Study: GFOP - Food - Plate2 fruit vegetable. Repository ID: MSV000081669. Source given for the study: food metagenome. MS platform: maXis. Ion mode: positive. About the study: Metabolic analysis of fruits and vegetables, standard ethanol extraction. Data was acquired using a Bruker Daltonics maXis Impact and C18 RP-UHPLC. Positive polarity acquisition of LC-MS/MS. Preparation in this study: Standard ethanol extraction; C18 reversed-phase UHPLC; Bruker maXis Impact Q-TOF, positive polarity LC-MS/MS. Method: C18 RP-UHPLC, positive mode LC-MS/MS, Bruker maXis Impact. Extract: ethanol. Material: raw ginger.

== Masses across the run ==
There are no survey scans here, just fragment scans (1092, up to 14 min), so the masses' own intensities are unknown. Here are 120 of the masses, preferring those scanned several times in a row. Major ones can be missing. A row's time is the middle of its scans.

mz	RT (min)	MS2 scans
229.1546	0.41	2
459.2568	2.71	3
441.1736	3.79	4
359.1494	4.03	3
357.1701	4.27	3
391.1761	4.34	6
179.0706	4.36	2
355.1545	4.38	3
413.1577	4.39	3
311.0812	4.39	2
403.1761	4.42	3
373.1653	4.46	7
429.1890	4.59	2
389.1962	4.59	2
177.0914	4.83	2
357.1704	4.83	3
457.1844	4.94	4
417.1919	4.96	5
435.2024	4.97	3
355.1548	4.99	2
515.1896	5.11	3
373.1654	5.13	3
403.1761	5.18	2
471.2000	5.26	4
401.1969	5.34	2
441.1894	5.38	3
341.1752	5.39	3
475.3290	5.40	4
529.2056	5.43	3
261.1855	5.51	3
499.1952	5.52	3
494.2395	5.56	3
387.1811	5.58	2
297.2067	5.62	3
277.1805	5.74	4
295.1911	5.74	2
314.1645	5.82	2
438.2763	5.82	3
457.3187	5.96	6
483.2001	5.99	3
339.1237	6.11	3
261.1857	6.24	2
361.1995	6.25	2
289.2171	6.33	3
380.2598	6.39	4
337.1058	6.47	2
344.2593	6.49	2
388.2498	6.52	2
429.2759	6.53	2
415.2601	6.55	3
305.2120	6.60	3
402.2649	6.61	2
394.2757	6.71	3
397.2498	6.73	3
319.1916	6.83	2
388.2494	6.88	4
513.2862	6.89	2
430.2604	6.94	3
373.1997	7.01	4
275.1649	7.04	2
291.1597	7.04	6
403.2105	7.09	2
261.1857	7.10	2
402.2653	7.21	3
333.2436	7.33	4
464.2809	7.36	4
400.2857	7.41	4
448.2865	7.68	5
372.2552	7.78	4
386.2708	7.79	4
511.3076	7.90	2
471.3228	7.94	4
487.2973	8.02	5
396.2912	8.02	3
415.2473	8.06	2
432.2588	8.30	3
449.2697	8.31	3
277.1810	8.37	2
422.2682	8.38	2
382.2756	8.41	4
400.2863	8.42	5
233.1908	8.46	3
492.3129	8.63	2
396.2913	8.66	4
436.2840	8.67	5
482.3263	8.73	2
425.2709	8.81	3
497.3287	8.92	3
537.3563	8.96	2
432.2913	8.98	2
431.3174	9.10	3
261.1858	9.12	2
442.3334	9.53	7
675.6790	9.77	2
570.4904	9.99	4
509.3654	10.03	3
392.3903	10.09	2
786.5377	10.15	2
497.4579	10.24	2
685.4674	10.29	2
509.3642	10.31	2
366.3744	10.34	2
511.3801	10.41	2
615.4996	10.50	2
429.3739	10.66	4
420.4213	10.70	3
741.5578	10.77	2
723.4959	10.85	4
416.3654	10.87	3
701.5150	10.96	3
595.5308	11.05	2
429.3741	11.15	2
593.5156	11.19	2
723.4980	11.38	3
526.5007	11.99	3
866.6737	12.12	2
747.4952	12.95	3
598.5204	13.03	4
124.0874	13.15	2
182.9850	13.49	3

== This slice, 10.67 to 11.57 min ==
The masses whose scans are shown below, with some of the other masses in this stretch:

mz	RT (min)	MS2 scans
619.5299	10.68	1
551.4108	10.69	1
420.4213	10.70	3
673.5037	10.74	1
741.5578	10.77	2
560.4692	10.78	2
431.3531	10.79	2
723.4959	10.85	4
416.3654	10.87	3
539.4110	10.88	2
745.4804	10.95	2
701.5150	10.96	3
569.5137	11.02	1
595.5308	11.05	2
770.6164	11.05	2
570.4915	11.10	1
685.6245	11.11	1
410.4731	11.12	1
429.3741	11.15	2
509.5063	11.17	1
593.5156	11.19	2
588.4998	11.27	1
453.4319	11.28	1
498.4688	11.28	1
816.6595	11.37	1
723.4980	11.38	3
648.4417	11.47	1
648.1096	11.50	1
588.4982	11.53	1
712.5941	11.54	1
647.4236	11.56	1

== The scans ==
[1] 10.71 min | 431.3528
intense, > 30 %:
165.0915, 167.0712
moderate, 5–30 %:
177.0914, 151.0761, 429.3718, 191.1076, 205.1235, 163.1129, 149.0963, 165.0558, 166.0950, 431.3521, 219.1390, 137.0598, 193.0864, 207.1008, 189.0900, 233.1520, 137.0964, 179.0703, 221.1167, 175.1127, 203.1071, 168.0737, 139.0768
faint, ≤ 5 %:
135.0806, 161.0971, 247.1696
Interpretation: Tentative formulas, best first: C28H47O3+ 0.79. Under C28H47O3+: fragment formulas: 247.1696 C16H23O2+, 219.1390 C14H19O2+, 205.1235 C13H17O2+, 203.1071 C13H15O2+, 193.0864 C11H13O3+, 191.1076 C12H15O2+, 179.0703 C10H11O3+, 177.0914 C11H13O2+, 175.1127 C12H15O+, 167.0712 C9H11O3+, 165.0915 C10H13O2+, 165.0558 C9H9O3+, 163.1129 C11H15O+, 161.0971 C11H13O+, 151.0761 C9H11O2+, 149.0963 C10H13O+, 137.0964 C9H13O+, 135.0806 C9H11O+.

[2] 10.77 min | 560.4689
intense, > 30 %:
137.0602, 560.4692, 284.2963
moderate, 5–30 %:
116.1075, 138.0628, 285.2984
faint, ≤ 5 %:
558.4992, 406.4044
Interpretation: Ion formula probably C35H62NO4+.
Peaks:
- 116.1075 C6H14NO+
- 284.2963 C18H38NO+
- 406.4044 C27H52NO+
- 560.4692 C35H62NO4+ precursor

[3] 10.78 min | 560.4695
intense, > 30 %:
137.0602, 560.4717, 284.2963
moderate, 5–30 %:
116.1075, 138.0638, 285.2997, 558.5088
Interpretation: Ion formula probably C35H62NO4+.
Peaks:
- 116.1075 C6H14NO+
- 284.2963 C18H38NO+
- 560.4717 C35H62NO4+ precursor

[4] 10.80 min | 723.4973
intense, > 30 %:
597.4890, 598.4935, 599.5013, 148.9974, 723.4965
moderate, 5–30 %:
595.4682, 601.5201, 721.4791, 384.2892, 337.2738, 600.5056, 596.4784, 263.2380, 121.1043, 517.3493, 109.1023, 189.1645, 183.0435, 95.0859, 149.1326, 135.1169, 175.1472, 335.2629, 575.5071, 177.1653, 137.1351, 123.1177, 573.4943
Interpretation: Ion C39H73NaO8P+, likely [M+Na]+ of C39H73O8P; structure open. This ion alone may not settle the call.
Peaks:
- 95.0859 C7H11+
- 109.1023 C8H13+
- 123.1177 C9H15+
- 135.1169 C10H15+
- 148.9974 C2H7NaO4P+
- 149.1326 C11H17+
- 177.1653 C13H21+
- 189.1645 C14H21+
- 263.2380 C18H31O+
- 575.5071 C37H67O4+
- 598.4935 C37H67NaO4+•
- 599.5013 C37H68NaO4+
- 601.5201 C37H70NaO4+
- 723.4965 C39H73NaO8P+ precursor

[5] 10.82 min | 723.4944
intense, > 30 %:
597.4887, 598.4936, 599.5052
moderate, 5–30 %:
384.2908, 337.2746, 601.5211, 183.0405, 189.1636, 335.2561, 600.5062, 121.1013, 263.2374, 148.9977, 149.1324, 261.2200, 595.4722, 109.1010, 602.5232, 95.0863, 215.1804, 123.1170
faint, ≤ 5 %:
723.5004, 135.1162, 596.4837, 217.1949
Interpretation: Ion C41H72O8P+, likely [M+H]+ of C41H71O8P; structure open.
Peaks:
- 95.0863 C7H11+
- 109.1010 C8H13+
- 121.1013 C9H13+
- 123.1170 C9H15+
- 149.1324 C11H17+
- 189.1636 C14H21+
- 215.1804 C16H23+
- 217.1949 C16H25+
- 263.2374 C18H31O+
- 337.2746 C21H37O3+
- 599.5052 C39H67O4+
- 601.5211 C39H69O4+
- 723.5004 C41H72O8P+ precursor

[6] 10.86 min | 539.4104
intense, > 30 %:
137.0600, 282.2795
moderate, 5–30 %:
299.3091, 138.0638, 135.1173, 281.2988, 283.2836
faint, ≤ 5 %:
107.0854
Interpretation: Ion formula probably C35H55O4+.
Peaks:
- 107.0854 C8H11+
- 135.1173 C10H15+

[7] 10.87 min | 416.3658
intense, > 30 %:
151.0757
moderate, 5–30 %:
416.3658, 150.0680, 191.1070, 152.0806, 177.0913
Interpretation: Tentative formulas, best first: C24H51NO2P+ 0.11.

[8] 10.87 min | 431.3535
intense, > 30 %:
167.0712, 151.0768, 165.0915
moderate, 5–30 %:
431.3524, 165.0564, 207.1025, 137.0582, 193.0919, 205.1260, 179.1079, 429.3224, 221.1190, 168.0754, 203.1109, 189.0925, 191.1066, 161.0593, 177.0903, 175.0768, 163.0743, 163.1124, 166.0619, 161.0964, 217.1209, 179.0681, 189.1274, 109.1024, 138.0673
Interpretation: Small ions: 167.0712 C9H11O3+, 163.1124 C11H15O+.

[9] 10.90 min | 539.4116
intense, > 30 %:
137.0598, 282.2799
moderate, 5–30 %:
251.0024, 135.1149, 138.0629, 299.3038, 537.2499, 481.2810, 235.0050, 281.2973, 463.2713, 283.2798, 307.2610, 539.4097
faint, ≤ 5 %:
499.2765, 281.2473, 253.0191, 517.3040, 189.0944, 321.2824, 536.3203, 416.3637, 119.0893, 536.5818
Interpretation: Ion formula probably C35H55O4+.
Peaks:
- 281.2473 C18H33O2+
- 539.4097 C35H55O4+ precursor

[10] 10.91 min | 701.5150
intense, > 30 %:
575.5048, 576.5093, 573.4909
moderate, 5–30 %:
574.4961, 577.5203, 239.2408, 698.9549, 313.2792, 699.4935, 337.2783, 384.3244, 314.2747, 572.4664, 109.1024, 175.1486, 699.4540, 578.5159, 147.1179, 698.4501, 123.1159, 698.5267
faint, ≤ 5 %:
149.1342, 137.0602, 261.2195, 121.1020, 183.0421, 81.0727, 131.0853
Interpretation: Tentatively 1-palmitoyl-2-linoleoyl-glycero-3-phosphoethanol, CCCCCC=CCC=CCCCCCCCC(=O)OC(COC(=O)CCCCCCCCCCCCCCC)COP(=O)(O)OCC or a related isomer (C39H73O8P, [M+H]+). Likely class: Glycerophospholipids.
Peaks:
- 109.1024 C8H13+
- 121.1020 C9H13+
- 131.0853 C10H11+
- 147.1179 C11H15+
- 175.1486 C13H19+
- 183.0421 C5H12O5P+
- 573.4909 C37H65O4+
- 574.4961 C37H66O4+•
- 575.5048 C37H67O4+
- 577.5203 C37H69O4+

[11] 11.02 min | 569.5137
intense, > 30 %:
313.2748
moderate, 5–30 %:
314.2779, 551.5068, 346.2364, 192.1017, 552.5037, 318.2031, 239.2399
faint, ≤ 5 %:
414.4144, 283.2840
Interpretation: Tentative formulas, best first: C35H69O5+ 0.82. If right, neutral C35H68O5, [M+H]+. Under C35H69O5+: fragment formulas: 551.5068 C35H67O4+, 313.2748 C19H37O3+. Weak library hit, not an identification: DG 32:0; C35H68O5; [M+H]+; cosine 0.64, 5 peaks.

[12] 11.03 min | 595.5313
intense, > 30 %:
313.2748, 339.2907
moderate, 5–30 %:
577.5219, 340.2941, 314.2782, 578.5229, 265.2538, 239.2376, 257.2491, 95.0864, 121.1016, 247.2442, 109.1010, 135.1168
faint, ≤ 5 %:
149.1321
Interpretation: Ion formula probably C37H71O5+.
Peaks:
- 95.0864 C7H11+
- 109.1010 C8H13+
- 121.1016 C9H13+
- 135.1168 C10H15+
- 149.1321 C11H17+
- 239.2376 C16H31O+
- 257.2491 C16H33O2+
- 265.2538 C18H33O+
- 313.2748 C19H37O3+
- 339.2907 C21H39O3+
- 577.5219 C37H69O4+

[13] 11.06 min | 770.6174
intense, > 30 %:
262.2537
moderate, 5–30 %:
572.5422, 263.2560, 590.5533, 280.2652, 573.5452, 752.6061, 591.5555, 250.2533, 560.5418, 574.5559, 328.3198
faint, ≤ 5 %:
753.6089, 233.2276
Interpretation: [M+H]+ of HexCer 38:2;O3, C44H83NO9.
Peaks:
- 233.2276 C17H29+
- 250.2533 C17H32N+
- 262.2537 C18H32N+
- 280.2652 C18H34NO+
- 560.5418 C37H70NO2+
- 572.5422 C38H70NO2+
- 574.5559 C38H72NO2+
- 590.5533 C38H72NO3+
- 752.6061 C44H82NO8+

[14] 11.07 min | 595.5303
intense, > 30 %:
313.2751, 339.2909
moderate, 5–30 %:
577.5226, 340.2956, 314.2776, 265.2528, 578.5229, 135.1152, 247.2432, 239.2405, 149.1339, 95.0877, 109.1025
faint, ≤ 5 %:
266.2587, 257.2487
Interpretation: Tentative formulas, best first: C37H71O5+ 0.95. If right, neutral C37H70O5, [M+H]+. Under C37H71O5+: fragments: 577.5226 C37H69O4+, 339.2909 C21H39O3+, 313.2751 C19H37O3+, 265.2528 C18H33O+, 257.2487 C16H33O2+, 247.2432 C18H31+, 149.1339 C11H17+, 109.1025 C8H13+. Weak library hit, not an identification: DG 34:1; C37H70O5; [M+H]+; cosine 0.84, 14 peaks.

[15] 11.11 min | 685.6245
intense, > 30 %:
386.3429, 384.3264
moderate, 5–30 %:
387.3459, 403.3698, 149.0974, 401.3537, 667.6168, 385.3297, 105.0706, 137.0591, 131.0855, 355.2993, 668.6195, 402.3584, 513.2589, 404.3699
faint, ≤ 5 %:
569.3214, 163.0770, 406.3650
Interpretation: Ion formula probably C44H81N2O3+.
Ranked candidates for C44H80N2O3 [M+H]+:
- CCCCCCCCCCCCCCCCCC(=O)NCc1cccc(CNC(=O)CCCCCCCCCCC(O)CCCCCC)c1 26%
- none of these 74%
Peaks:
- 105.0706 C8H9+
- 131.0855 C10H11+
- 149.0974 C10H13O+
- 355.2993 C25H39O+
- 384.3264 C26H42NO+
- 386.3429 C26H44NO+
- 401.3537 C26H45N2O+
- 403.3698 C26H47N2O+
- 667.6168 C44H79N2O2+

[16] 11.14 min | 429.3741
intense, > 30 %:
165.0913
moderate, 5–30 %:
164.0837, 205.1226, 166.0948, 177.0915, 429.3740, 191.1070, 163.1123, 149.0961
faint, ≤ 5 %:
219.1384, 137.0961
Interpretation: Ion C29H49O2+, likely [M+H]+ of C29H48O2; structure open.
Peaks:
- 137.0961 C9H13O+
- 149.0961 C10H13O+
- 163.1123 C11H15O+
- 164.0837 C10H12O2+•
- 165.0913 C10H13O2+
- 177.0915 C11H13O2+
- 191.1070 C12H15O2+
- 205.1226 C13H17O2+
- 219.1384 C14H19O2+
- 429.3740 C29H49O2+ precursor

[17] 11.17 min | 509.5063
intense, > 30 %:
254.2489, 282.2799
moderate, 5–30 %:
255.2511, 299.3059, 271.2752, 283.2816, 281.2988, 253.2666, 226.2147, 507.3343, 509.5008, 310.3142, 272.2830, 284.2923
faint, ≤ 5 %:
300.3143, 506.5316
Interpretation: Tentatively N-[2-(tetradecanoylamino)ethyl]hexadecanamide, CCCCCCCCCCCCCCCC(=O)NCCNC(=O)CCCCCCCCCCCCC or a related isomer (C32H64N2O2, [M+H]+). Likely class: Fatty Acyls.
Peaks:
- 254.2489 C16H32NO+
- 271.2752 C16H35N2O+
- 282.2799 C18H36NO+
- 299.3059 C18H39N2O+
- 509.5008 C32H65N2O2+ precursor

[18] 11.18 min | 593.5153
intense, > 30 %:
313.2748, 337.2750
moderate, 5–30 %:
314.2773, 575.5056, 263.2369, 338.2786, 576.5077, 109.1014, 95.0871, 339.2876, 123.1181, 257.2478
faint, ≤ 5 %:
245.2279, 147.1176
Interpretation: Ion C37H69O5+, likely [M+H]+ of C37H68O5; structure open. Likely class: Glycerolipids.
Peaks:
- 109.1014 C8H13+
- 123.1181 C9H15+
- 147.1176 C11H15+
- 245.2279 C18H29+
- 257.2478 C16H33O2+
- 263.2369 C18H31O+
- 313.2748 C19H37O3+
- 337.2750 C21H37O3+
- 575.5056 C37H67O4+

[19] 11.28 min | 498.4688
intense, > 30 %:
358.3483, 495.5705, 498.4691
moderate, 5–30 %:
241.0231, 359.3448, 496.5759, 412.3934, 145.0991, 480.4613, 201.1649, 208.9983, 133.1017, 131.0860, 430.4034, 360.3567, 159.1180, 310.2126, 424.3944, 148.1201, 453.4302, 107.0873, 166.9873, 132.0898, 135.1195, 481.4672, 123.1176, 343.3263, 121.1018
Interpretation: Ion formula probably C34H60NO+.

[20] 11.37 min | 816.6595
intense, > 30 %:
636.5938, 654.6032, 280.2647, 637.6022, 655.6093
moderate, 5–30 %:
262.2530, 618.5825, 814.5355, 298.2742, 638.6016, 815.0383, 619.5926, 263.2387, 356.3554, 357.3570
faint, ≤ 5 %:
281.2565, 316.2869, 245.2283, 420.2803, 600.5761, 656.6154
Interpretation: Tentatively the lipid HexCer 40:1;O4 (C46H89NO10, [M+H]+).
Peaks:
- 262.2530 C18H32N+
- 263.2387 C18H31O+
- 280.2647 C18H34NO+
- 298.2742 C18H36NO2+
- 316.2869 C18H38NO3+
- 618.5825 C40H76NO3+
- 636.5938 C40H78NO4+
- 638.6016 C44H78O2+•
- 654.6032 C40H80NO5+

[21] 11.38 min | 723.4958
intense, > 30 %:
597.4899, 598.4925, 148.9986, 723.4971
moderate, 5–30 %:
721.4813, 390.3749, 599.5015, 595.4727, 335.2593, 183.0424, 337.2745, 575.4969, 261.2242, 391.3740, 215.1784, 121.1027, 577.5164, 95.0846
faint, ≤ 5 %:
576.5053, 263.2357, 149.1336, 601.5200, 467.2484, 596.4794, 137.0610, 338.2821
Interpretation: Composition C39H73NaO8P+; not identified further. This ion alone may not settle the call.

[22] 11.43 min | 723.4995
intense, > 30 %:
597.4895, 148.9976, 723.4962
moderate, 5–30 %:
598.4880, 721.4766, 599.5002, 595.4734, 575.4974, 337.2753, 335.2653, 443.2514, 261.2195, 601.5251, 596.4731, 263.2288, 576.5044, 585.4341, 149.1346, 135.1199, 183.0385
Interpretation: Ion formula probably C39H73NaO8P+. This ion alone may not settle the call.
Peaks:
- 148.9976 C2H7NaO4P+
- 261.2195 C16H30NaO+
- 337.2753 C21H37O3+
- 599.5002 C37H68NaO4+
- 723.4962 C39H73NaO8P+ precursor

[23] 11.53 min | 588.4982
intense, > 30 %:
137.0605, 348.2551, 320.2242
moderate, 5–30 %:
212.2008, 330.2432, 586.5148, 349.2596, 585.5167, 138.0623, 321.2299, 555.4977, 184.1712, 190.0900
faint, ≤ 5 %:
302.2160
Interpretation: Tentative formulas, best first: C37H66NO4+ 0.24.

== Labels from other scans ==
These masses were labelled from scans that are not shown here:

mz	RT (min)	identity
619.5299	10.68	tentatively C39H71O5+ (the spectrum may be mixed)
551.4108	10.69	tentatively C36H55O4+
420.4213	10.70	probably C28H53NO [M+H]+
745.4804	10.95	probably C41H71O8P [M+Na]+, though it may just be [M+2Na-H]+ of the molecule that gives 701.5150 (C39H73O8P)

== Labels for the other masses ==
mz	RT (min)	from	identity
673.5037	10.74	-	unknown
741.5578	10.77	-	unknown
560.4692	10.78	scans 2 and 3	tentatively C35H62NO4+
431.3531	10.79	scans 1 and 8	unknown
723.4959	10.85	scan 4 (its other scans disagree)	probably C39H73O8P [M+Na]+
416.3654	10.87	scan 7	unknown
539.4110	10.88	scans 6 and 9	tentatively C35H55O4+
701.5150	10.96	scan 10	tentatively 1-palmitoyl-2-linoleoyl-glycero-3-phosphoethanol or an isomer, C39H73O8P [M+H]+
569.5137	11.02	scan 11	unknown
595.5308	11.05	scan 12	tentatively C37H71O5+
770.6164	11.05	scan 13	HexCer 38:2;O3, C44H83NO9 [M+H]+
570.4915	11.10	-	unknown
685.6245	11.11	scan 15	tentatively C44H81N2O3+
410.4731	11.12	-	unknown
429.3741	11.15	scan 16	probably C29H48O2 [M+H]+
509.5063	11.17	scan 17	tentatively N-[2-(tetradecanoylamino)ethyl]hexadecanamide or an isomer, C32H64N2O2 [M+H]+, usually a lab contaminant
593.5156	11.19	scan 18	probably C37H68O5 [M+H]+
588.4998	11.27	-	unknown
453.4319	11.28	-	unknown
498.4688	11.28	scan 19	tentatively C34H60NO+
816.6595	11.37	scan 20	tentatively HexCer 40:1;O4, C46H89NO10 [M+H]+
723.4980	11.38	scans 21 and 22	probably C39H73NaO8P+
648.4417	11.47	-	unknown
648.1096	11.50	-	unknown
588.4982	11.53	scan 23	unknown
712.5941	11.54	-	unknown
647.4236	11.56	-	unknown